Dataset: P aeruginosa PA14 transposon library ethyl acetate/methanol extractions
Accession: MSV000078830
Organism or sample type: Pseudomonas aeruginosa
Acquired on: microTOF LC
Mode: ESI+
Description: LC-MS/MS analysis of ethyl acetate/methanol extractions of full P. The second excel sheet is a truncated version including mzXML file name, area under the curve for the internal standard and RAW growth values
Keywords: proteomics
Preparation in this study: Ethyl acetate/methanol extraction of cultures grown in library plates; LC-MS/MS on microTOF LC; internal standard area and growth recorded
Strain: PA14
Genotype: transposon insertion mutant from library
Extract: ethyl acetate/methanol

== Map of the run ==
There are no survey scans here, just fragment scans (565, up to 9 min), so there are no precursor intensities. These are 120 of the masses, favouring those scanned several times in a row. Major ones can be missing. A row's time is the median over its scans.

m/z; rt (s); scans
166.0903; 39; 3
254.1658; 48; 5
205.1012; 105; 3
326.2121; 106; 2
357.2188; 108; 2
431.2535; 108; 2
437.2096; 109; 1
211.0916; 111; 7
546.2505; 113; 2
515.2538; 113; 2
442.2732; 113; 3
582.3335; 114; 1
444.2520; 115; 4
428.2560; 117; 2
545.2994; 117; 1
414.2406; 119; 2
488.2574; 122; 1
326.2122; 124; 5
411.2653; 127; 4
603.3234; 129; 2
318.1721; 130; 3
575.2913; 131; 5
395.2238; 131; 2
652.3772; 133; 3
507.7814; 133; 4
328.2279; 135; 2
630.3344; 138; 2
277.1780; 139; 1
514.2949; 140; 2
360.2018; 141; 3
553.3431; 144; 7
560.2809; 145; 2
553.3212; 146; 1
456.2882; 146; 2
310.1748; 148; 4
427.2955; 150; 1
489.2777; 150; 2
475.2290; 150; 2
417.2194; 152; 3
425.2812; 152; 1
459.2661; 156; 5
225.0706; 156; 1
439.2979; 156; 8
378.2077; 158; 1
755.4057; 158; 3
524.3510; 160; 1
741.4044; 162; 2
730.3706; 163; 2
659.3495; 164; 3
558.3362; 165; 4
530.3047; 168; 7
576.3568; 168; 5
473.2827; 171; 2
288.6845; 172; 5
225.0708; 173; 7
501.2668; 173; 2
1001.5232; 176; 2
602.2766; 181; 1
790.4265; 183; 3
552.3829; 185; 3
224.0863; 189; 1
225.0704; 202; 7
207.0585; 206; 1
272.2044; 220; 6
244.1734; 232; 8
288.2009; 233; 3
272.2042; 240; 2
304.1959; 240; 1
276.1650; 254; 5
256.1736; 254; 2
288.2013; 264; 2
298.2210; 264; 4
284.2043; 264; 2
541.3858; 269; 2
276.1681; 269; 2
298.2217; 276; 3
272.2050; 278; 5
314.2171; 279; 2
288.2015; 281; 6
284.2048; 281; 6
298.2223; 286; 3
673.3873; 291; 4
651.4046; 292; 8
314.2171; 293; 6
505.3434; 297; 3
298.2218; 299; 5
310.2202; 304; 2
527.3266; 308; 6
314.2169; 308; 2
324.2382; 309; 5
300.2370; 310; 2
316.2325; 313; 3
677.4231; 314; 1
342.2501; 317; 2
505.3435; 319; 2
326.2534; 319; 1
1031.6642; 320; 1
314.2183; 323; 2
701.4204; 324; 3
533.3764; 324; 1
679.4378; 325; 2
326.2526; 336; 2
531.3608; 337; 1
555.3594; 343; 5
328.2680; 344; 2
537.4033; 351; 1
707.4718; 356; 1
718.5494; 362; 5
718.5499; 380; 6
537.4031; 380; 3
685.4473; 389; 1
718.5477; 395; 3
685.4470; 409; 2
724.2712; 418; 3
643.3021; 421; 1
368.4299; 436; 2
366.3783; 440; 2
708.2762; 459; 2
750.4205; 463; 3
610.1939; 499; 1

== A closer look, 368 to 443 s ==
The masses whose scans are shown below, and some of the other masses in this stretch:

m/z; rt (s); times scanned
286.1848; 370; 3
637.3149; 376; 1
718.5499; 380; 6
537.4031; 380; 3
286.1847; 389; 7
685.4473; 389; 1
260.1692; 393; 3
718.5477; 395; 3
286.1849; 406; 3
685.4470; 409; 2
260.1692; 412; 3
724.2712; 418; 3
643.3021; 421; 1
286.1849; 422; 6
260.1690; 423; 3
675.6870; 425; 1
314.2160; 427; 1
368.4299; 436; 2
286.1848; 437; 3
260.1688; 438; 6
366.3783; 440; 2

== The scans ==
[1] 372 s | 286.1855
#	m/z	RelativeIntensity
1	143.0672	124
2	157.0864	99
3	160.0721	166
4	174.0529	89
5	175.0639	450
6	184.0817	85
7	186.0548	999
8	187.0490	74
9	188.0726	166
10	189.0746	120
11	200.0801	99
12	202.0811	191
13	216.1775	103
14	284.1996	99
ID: Probably not a sample metabolite as such: calcium adduct ion, CaC17H28N+. This scan alone may not settle the call.

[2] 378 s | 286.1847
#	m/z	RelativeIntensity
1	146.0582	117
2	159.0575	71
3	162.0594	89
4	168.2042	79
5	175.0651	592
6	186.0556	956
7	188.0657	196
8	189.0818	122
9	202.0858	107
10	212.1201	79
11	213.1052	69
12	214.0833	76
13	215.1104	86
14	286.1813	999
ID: Probably not a sample metabolite as such: calcium adduct ion, CaC17H28N+. This scan alone may not settle the call.

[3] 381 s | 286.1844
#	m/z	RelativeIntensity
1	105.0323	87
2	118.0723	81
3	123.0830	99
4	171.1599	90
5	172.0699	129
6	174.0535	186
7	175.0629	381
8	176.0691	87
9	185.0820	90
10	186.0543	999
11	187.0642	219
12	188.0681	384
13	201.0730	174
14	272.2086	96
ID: Probably not a sample metabolite as such: calcium adduct ion, CaC17H28N+.

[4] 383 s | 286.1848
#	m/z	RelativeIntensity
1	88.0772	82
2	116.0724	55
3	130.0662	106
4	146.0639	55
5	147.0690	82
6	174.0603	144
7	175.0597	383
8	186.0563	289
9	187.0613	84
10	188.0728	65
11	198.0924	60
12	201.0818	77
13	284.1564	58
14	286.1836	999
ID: Probably not a sample metabolite as such: calcium adduct ion, CaC15H29NNa+. This scan alone may not settle the call.

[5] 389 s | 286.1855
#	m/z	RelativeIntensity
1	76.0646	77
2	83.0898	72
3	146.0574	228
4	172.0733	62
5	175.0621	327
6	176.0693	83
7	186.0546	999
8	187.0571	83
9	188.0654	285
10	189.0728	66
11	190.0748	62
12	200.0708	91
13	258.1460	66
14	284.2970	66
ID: Probably not a sample metabolite as such: calcium adduct ion, CaC17H28N+.

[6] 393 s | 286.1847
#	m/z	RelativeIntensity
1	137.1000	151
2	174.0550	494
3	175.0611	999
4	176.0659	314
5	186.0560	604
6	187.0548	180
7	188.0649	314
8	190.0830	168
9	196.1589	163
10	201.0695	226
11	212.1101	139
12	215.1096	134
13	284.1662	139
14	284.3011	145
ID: Ion C18H24NO2+, likely [M+H]+ of C18H23NO2; structure open.

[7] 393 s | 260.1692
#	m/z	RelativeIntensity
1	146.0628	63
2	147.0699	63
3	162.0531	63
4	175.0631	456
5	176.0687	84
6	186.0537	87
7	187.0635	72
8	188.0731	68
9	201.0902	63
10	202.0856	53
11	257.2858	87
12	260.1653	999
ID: Ion C16H22NO2+, likely [M+H]+ of C16H21NO2; structure open.
Chance of each structure for C16H21NO2 [M+H]+:
0.24 2-heptyl-3-hydroxy-4(1H)-Quinolone, CCCCCCCc1nc2ccccc2c(O)c1O
0.76 not listed
Assigned peaks:
162.0531 C9H8NO2+
201.0902 C13H13O2+
202.0856 C12H12NO2+
260.1653 C16H22NO2+ (precursor)

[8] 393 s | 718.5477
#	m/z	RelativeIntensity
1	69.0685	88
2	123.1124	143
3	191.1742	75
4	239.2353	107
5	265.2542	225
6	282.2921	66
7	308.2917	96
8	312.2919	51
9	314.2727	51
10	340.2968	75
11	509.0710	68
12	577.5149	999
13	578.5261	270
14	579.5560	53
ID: Best ion formula, uncertain: C39H77NO8P+. This scan alone may not settle the call.
Assigned peaks:
69.0685 C5H9+
239.2353 C16H31O+
265.2542 C18H33O+
308.2917 C20H38NO+
312.2919 C19H38NO2+
577.5149 C37H69O4+
578.5261 C33H73NO4P+

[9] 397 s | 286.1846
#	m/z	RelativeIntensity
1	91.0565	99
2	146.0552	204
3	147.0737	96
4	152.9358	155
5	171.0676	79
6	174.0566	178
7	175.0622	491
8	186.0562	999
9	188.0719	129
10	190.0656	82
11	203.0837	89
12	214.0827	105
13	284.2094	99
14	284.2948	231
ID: Probably not a sample metabolite as such: calcium adduct ion, CaC15H29NNa+. This scan alone may not settle the call.

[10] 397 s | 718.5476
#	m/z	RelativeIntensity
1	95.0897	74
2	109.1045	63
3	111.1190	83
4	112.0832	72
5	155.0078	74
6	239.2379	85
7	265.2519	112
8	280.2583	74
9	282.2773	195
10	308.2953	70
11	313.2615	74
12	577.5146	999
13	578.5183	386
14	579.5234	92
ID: Ion C39H77NO8P+, likely [M+H]+ of C39H76NO8P; structure open. This scan alone may not settle the call.
Assigned peaks:
239.2379 C16H31O+
265.2519 C18H33O+
282.2773 C18H36NO+
308.2953 C20H38NO+

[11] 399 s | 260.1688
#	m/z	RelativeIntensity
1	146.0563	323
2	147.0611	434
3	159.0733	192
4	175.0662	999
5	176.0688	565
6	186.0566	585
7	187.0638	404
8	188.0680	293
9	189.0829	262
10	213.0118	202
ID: Probably not a sample metabolite as such: calcium adduct ion, CaC15H26N+. This scan alone may not settle the call.

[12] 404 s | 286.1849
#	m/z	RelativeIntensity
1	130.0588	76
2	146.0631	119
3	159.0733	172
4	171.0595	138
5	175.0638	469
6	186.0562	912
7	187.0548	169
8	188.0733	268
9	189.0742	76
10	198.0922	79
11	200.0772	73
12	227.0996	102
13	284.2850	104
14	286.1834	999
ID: Probably not a sample metabolite as such: calcium adduct ion, CaC15H29NNa+. This scan alone may not settle the call.

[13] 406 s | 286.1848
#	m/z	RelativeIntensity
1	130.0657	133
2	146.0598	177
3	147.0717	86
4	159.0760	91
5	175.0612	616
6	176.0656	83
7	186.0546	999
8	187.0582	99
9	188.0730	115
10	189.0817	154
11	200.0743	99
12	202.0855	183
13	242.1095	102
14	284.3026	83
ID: Probably not a sample metabolite as such: calcium adduct ion, CaC15H29NNa+.

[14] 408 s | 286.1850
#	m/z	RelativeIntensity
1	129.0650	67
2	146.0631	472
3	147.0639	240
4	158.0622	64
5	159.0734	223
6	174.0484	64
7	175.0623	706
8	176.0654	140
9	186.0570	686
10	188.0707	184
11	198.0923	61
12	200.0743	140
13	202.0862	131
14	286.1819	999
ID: Probably not a sample metabolite as such: calcium adduct ion, CaC15H29NNa+.

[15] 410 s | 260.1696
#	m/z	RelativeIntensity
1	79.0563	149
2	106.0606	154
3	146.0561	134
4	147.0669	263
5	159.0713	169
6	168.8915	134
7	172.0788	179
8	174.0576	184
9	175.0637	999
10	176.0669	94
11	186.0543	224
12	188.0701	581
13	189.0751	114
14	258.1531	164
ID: Probably not a sample metabolite as such: calcium adduct ion, CaC15H26N+. This scan alone may not settle the call.

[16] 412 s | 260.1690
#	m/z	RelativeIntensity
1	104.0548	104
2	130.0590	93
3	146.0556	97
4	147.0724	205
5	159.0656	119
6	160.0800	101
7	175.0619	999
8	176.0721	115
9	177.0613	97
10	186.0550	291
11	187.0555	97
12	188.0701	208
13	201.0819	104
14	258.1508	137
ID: Probably not a sample metabolite as such: calcium adduct ion, CaC15H26N+. This scan alone may not settle the call.

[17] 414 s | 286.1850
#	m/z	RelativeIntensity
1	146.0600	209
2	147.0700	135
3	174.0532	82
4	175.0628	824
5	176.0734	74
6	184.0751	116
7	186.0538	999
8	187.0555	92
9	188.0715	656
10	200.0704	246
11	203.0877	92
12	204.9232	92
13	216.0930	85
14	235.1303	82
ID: Probably not a sample metabolite as such: calcium adduct ion, CaC15H29NNa+.

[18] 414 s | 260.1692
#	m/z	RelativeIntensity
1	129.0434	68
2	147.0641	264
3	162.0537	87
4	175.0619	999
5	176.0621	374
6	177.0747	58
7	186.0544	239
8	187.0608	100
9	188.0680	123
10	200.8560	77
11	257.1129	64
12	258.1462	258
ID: Probably not a sample metabolite as such: calcium adduct ion, CaC15H26N+. This scan alone may not settle the call.

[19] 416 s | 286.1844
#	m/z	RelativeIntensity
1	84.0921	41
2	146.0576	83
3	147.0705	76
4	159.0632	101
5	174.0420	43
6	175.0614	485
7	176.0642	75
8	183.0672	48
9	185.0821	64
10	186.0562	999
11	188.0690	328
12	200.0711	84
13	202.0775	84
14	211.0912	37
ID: Probably not a sample metabolite as such: calcium adduct ion, CaC15H29NNa+.

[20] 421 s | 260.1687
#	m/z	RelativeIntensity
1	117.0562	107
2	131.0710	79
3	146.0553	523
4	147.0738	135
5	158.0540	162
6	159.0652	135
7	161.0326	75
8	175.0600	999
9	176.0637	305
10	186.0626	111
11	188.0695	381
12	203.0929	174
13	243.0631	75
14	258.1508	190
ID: Probably not a sample metabolite as such: calcium adduct ion, CaC15H26N+. This scan alone may not settle the call.

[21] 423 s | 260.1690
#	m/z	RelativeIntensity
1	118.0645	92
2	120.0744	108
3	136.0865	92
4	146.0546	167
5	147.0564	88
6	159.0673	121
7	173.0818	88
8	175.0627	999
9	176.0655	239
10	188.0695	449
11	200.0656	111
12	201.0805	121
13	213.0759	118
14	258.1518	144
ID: Probably not a sample metabolite as such: calcium adduct ion, CaC15H26N+. This scan alone may not settle the call.

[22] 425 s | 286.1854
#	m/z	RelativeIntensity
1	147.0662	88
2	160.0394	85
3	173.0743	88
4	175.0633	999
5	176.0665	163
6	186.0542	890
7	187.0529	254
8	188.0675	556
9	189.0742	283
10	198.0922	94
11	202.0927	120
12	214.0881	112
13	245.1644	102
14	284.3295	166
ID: Probably not a sample metabolite as such: calcium adduct ion, CaC15H29NNa+. This scan alone may not settle the call.

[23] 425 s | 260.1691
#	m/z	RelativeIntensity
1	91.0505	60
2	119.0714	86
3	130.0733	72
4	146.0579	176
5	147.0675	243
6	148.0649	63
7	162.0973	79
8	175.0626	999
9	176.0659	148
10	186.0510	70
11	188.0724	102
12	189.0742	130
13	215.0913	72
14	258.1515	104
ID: Ion C16H22NO2+, likely [M+H]+ of C16H21NO2; structure open.
Chance of each structure for C16H21NO2 [M+H]+:
0.24 2-heptyl-3-hydroxy-4(1H)-Quinolone, CCCCCCCc1nc2ccccc2c(O)c1O
0.76 not listed
Assigned peaks:
188.0724 C11H10NO2+

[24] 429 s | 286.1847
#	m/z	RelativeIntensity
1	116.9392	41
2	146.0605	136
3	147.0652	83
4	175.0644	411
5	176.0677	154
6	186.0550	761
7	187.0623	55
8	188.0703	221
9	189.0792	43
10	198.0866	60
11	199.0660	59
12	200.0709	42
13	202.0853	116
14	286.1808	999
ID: Probably not a sample metabolite as such: calcium adduct ion, CaC15H29NNa+.

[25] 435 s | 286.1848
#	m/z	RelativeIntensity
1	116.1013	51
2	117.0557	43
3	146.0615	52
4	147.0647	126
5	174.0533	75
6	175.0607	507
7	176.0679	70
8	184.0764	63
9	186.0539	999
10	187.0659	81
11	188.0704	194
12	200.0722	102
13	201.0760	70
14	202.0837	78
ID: Probably not a sample metabolite as such: calcium adduct ion, CaC15H29NNa+.

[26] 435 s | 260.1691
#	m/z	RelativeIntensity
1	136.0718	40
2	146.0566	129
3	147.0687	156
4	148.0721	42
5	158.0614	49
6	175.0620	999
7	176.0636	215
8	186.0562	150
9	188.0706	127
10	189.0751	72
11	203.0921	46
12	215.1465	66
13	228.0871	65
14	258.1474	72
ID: Probably not a sample metabolite as such: calcium adduct ion, CaC15H26N+. This scan alone may not settle the call.

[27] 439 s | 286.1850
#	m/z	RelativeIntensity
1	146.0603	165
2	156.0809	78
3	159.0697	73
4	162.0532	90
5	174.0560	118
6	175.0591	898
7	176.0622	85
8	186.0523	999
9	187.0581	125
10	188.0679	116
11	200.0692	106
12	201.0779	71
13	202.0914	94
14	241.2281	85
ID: Probably not a sample metabolite as such: calcium adduct ion, CaC15H29NNa+.

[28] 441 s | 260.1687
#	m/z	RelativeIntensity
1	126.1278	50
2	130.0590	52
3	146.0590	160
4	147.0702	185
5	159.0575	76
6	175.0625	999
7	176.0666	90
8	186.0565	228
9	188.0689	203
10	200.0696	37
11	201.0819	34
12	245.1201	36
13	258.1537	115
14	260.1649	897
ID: Ion C16H22NO2+, likely [M+H]+ of C16H21NO2; structure open.
Chance of each structure for C16H21NO2 [M+H]+:
0.25 2-heptyl-3-hydroxy-4(1H)-Quinolone, CCCCCCCc1nc2ccccc2c(O)c1O
0.75 not listed
Assigned peaks:
126.1278 C8H16N+
146.0590 C9H8NO+
188.0689 C11H10NO2+
260.1649 C16H22NO2+ (precursor)

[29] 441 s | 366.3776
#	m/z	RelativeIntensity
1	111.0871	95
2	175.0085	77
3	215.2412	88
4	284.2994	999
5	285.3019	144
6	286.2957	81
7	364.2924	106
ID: Composition C24H48NO+; not identified further. This scan alone may not settle the call. Some main peaks are unassigned, so the spectrum may be mixed.

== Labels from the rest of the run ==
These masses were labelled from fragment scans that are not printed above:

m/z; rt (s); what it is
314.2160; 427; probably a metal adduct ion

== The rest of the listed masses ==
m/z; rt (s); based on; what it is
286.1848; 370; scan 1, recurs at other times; probably a calcium adduct ion (perhaps background, or a peak's tail)
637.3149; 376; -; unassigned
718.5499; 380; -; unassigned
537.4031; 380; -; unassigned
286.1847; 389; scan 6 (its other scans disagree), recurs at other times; probably C18H23NO2 [M+H]+ (perhaps background, or a peak's tail)
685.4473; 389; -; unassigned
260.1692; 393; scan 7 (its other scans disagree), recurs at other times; probably C16H21NO2 [M+H]+ (perhaps background, or a peak's tail)
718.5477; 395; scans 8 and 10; probably C39H76NO8P [M+H]+
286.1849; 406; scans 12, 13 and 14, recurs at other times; probably a calcium adduct ion (perhaps background, or a peak's tail)
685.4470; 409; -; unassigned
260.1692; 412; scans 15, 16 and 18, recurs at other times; probably a calcium adduct ion (perhaps background, or a peak's tail)
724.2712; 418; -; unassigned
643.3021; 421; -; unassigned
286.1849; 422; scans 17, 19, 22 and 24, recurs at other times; probably a calcium adduct ion (perhaps background, or a peak's tail)
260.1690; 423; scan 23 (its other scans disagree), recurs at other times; probably C16H21NO2 [M+H]+ (perhaps background, or a peak's tail)
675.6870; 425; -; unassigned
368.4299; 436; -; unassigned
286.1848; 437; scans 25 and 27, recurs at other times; probably a calcium adduct ion (perhaps background, or a peak's tail)
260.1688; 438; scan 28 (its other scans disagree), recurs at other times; probably C16H21NO2 [M+H]+ (perhaps background, or a peak's tail)
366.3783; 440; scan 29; probably C24H48NO+ (the spectrum may be mixed)